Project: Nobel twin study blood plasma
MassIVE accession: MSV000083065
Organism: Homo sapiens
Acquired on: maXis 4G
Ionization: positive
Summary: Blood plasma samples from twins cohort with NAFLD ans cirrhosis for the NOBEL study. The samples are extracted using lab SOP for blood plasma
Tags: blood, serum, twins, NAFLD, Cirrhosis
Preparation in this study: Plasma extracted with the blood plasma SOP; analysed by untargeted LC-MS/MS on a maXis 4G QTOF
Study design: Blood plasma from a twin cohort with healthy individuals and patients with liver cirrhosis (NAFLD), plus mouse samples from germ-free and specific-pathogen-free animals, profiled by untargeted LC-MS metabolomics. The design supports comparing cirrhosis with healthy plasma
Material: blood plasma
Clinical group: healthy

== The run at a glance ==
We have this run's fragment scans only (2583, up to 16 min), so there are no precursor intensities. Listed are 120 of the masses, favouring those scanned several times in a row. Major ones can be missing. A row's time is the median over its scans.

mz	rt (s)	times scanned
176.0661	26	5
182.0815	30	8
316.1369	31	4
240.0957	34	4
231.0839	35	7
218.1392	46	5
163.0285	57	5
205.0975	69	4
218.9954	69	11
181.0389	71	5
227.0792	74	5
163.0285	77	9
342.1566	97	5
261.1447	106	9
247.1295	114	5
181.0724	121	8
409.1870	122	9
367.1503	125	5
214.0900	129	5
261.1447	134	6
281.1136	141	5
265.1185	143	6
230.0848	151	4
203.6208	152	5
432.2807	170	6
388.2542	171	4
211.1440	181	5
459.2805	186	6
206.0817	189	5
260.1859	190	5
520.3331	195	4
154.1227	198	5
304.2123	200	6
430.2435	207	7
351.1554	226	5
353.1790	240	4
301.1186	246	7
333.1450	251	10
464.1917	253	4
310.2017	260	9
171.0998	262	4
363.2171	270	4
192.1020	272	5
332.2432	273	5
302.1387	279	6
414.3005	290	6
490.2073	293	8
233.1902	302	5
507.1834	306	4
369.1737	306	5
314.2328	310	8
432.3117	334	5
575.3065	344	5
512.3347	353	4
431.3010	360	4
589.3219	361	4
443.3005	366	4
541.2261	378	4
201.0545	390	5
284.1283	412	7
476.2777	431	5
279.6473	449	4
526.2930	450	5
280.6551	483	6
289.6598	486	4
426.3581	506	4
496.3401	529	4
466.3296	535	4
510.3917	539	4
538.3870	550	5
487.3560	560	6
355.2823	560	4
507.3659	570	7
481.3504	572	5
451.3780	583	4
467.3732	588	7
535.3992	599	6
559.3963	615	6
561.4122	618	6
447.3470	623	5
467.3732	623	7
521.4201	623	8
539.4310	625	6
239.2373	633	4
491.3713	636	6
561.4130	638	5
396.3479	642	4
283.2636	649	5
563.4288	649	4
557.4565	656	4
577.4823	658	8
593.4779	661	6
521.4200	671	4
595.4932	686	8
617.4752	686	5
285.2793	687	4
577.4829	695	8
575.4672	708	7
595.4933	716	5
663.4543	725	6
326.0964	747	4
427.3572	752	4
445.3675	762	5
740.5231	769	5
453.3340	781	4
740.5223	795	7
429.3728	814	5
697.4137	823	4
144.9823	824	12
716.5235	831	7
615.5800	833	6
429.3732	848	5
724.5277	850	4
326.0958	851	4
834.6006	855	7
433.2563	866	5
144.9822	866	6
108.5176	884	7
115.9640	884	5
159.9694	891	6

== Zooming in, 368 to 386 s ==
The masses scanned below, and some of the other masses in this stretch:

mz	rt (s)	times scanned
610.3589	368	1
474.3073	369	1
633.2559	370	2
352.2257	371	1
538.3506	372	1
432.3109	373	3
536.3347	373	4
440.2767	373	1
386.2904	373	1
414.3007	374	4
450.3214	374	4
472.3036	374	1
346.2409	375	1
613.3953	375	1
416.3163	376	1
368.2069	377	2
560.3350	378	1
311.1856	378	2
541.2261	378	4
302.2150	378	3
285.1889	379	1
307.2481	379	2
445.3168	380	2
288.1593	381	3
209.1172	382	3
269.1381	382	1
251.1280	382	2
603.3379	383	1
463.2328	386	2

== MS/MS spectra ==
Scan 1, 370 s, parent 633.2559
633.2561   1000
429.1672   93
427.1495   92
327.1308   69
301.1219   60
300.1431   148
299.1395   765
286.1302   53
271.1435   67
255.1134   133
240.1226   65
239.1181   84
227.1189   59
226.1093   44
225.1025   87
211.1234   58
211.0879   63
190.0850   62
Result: Best ion formula, uncertain: C33H37N4O9+.

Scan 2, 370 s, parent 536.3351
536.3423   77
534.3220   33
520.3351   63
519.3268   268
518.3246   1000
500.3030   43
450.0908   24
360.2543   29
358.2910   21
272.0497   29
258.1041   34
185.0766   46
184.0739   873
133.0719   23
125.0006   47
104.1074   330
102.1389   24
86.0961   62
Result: Losses from the precursor: H2O to 518.3246. C26H51NO8P+; most likely C26H50NO8P as [M+H]+. No structure assigned.

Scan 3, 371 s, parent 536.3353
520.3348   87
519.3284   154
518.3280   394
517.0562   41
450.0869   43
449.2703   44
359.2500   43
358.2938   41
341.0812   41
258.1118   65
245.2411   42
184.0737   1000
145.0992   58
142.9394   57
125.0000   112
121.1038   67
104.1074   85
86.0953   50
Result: Likely the lipid PC 18:1 (C26H50NO8P, [M+H]+).

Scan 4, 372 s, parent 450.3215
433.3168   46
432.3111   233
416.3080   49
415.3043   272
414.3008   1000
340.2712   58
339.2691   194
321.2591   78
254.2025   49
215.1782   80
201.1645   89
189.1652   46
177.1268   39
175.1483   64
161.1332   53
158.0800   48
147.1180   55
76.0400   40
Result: [M+H]+, C26H43NO5, CC(CCC(=O)NCC(=O)O)C1CCC2C3C(O)CC4CC(O)CCC4(C)C3CCC12C, Glycoursodeoxycholic acid [level 2]

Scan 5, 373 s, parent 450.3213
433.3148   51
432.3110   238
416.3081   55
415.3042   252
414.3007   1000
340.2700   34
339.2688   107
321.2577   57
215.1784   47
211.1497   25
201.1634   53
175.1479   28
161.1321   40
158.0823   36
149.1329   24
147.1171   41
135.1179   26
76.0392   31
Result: [M+H]+ of Glycoursodeoxycholic acid (C26H43NO5); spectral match. C(CC(C)C1CCC2C3C(O)CC4CC(O)CCC4(C)C3CCC12C)C(=O)NCC(=O)O

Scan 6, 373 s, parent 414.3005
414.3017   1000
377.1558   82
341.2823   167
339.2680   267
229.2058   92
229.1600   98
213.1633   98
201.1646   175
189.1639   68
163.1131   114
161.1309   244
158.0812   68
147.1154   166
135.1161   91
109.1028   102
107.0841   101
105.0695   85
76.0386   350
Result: Losses from the precursor: C2H5NO2 to 339.2680. The ion is C26H40NO3+. May be an in-source fragment.

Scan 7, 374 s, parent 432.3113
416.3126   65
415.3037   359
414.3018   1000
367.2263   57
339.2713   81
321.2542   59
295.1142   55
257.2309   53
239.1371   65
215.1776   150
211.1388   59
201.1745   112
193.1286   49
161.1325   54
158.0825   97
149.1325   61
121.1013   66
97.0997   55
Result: Elutes with scan 4, and together they fit one molecule, C26H43NO5, as [M+H]+ there and [M+H-H2O]+ here. The ion is then C26H42NO4+.

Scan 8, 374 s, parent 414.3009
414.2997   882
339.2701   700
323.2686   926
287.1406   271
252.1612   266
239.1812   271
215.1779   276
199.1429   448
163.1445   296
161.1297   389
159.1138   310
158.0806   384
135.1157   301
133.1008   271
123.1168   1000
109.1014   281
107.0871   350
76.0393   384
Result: Losses from the precursor: C2H5NO2 to 339.2701. Best ion formula, uncertain: C26H40NO3+. May be an in-source fragment. Some main peaks are unassigned, so the spectrum may be mixed.

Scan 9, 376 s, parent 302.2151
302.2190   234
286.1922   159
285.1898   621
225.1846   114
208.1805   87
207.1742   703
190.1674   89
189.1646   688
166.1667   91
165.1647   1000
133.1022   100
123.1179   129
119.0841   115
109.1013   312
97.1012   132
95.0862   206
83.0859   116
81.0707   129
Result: The ion is C16H32NO2S+.

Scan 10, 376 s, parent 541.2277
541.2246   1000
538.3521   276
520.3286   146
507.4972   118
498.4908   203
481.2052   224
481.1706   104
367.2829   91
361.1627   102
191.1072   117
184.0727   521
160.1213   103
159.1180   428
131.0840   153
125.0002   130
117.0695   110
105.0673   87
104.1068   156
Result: By mass alone: 117.0695 C9H9+, 104.1068 C5H14NO+.

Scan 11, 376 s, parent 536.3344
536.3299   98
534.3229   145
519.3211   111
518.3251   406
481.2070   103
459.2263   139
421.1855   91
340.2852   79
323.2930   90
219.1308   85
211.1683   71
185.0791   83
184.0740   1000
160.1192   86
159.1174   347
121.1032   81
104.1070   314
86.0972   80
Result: Losses from the precursor: H2O to 518.3251. C26H51NO8P+; most likely C26H50NO8P as [M+H]+. No structure assigned.

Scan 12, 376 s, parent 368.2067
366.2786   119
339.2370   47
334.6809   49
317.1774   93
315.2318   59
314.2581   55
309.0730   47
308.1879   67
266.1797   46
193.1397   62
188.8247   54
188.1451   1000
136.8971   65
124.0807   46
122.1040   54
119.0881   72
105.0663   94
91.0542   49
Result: Best ion formula, uncertain: C19H30NO6+. A better scan would help confirm this.

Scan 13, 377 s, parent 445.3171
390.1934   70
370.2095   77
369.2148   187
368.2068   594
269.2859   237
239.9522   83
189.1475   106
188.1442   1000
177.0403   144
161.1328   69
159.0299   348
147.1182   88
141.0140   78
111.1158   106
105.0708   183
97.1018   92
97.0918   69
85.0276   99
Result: Losses from the precursor: C6H8O6 to 269.2859. Best ion formula, uncertain: C24H45O7+. A better scan would help confirm this. Some main peaks are unassigned, so the spectrum may be mixed.

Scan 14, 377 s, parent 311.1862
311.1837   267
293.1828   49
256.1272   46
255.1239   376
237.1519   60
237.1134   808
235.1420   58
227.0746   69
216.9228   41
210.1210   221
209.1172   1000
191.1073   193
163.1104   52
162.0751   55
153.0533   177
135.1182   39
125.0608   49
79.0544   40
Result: Losses from the precursor: C4H8 to 255.1239. C17H27O5+; most likely C17H26O5 as [M+H]+. No structure assigned. A better scan would help confirm this.

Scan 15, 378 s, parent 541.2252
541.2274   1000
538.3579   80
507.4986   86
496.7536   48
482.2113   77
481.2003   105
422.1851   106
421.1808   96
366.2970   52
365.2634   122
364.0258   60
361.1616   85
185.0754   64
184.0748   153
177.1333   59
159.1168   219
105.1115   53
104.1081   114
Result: Losses from the precursor: C6H12O6 to 361.1616. By mass alone: 159.1168 C12H15+.

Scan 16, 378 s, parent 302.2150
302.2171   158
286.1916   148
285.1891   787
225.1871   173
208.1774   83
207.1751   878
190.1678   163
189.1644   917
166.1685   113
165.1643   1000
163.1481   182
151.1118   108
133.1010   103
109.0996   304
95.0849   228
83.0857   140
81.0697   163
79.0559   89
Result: The ion is C16H32NO2S+. Likely class: Fatty Acyls.

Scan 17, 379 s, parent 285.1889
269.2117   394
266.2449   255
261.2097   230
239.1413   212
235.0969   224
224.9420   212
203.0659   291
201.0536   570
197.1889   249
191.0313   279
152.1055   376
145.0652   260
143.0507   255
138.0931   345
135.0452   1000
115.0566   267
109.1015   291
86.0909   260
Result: Best ion formula, uncertain: C16H29O2S+. A better scan would help confirm this. Some main peaks are unassigned, so the spectrum may be mixed.

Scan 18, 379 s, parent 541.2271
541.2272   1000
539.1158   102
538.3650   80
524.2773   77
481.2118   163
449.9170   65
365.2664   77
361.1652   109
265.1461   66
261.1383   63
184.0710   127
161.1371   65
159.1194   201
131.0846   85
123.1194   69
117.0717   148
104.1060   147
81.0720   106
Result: Losses from the precursor: C6H12O6 to 361.1652.

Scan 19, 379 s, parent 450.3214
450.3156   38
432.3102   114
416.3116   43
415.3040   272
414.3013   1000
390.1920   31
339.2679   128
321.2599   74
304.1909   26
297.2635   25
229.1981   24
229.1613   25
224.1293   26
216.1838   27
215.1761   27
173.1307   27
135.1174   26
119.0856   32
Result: Glycoursodeoxycholic acid, CC(CCC(=O)NCC(=O)O)C1CCC2C3C(O)CC4CC(O)CCC4(C)C3CCC12C or a close isomer (C26H43NO5, [M+H]+).

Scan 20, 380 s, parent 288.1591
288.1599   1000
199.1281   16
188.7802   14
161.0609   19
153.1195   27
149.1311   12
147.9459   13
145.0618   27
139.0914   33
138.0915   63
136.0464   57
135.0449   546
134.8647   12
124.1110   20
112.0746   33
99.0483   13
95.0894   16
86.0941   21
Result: Tentatively Piperanine, O=C(C=CCCc1ccc2c(c1)OCO2)N1CCCCC1 (C17H21NO3, [M+H]+). A better scan would help confirm this.
Ranked candidates for C17H21NO3 [M+H]+: Piperanine, O=C(C=CCCc1ccc2c(c1)OCO2)N1CCCCC1, p=0.52; something else, p=0.48

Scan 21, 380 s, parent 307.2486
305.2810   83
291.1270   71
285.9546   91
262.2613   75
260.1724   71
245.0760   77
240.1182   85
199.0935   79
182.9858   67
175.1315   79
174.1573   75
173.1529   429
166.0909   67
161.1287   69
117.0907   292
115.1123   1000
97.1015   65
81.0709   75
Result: Best ion formula, uncertain: C16H35O5+. A better scan would help confirm this.

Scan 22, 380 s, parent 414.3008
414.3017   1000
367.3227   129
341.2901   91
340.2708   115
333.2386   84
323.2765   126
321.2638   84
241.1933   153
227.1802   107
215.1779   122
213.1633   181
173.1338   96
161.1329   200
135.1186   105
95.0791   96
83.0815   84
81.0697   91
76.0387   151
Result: Best ion formula, uncertain: C26H40NO3+. May be an in-source fragment.

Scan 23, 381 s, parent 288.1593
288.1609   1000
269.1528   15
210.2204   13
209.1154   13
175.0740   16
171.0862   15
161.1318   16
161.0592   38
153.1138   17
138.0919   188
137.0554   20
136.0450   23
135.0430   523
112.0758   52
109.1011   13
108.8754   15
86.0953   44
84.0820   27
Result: The ion is C17H22NO3+. A better scan would help confirm this.

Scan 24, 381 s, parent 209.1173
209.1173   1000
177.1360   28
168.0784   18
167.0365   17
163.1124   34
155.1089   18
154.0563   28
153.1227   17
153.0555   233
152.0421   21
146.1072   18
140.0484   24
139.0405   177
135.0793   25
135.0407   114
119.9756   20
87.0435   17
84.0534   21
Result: Losses from the precursor: CH2O2 to 163.1124, C4H8 to 153.0555. The ion is C12H17O3+. A better scan would help confirm this.

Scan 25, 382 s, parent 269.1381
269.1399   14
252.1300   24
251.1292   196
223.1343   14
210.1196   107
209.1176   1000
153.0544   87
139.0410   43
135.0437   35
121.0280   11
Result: Losses from the precursor: C2H4O2 to 209.1176. Tentatively CCCCCc1oc(CCC(=O)O)c(C(=O)O)c1C (C14H20O5, [M+H]+).
Ranked candidates for C14H20O5 [M+H]+: CCCCCc1oc(CCC(=O)O)c(C(=O)O)c1C, p=0.64; something else, p=0.36

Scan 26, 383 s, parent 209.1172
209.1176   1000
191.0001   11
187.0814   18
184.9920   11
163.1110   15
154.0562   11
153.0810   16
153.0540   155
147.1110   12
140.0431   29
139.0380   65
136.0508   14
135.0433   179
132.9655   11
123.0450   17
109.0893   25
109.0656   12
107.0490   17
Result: Losses from the precursor: C4H8 to 153.0540. The ion is C12H17O3+. A better scan would help confirm this.

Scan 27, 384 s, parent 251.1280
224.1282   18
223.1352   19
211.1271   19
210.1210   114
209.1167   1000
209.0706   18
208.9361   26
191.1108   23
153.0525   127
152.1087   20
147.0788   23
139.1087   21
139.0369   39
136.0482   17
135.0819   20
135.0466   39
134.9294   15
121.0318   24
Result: Appears at about the same time as scan 25, and the two masses fit one molecule, C14H20O5, as [M+H]+ there and [M+H-H2O]+ here. So this ion is probably C14H19O4+.

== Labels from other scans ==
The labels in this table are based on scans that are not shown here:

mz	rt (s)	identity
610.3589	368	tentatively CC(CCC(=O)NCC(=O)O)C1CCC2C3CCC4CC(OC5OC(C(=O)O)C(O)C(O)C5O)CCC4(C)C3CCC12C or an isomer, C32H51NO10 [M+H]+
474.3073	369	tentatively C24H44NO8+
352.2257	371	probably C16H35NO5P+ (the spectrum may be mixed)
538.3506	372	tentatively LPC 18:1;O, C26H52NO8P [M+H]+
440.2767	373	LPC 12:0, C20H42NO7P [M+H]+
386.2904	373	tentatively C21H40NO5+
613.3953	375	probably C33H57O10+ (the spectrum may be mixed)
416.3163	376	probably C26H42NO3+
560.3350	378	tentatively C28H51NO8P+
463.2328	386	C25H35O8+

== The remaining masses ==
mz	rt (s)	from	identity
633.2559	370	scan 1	tentatively C33H37N4O9+
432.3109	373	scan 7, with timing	probably [M+H-H2O]+ of the molecule that gives 450.3214 (putatively Glycoursodeoxycholic acid)
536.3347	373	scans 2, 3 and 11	likely PC 18:1, C26H50NO8P [M+H]+
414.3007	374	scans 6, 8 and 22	probably C26H40NO3+
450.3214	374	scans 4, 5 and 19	putatively Glycoursodeoxycholic acid, C26H43NO5 [M+H]+
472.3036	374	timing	probably [M+Na]+ of the molecule that gives 450.3214 (putatively Glycoursodeoxycholic acid)
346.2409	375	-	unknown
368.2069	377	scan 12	tentatively C19H30NO6+
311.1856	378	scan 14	probably C17H26O5 [M+H]+
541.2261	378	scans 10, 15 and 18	unknown
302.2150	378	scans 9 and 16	C16H32NO2S+
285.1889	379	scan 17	tentatively C16H29O2S+ (the spectrum may be mixed)
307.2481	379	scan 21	tentatively C16H35O5+
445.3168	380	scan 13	tentatively C24H45O7+ (the spectrum may be mixed)
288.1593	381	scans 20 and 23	tentatively Piperanine, C17H21NO3 [M+H]+
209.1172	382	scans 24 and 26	probably C12H17O3+
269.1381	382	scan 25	tentatively CCCCCc1oc(CCC(=O)O)c(C(=O)O)c1C, C14H20O5 [M+H]+
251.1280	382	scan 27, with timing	probably [M+H-H2O]+ of the molecule that gives 269.1381 (tentatively CCCCCc1oc(CCC(=O)O)c(C(=O)O)c1C)
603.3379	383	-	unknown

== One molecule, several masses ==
- At 374 s, 3 masses probably come from one molecule, putatively Glycoursodeoxycholic acid (C26H43NO5): 450.3214 [M+H]+, 472.3036 [M+Na]+ and 432.3109 [M+H-H2O]+.
- At 382 s, 2 masses probably come from one molecule, tentatively CCCCCc1oc(CCC(=O)O)c(C(=O)O)c1C (C14H20O5): 269.1381 [M+H]+ and 251.1280 [M+H-H2O]+.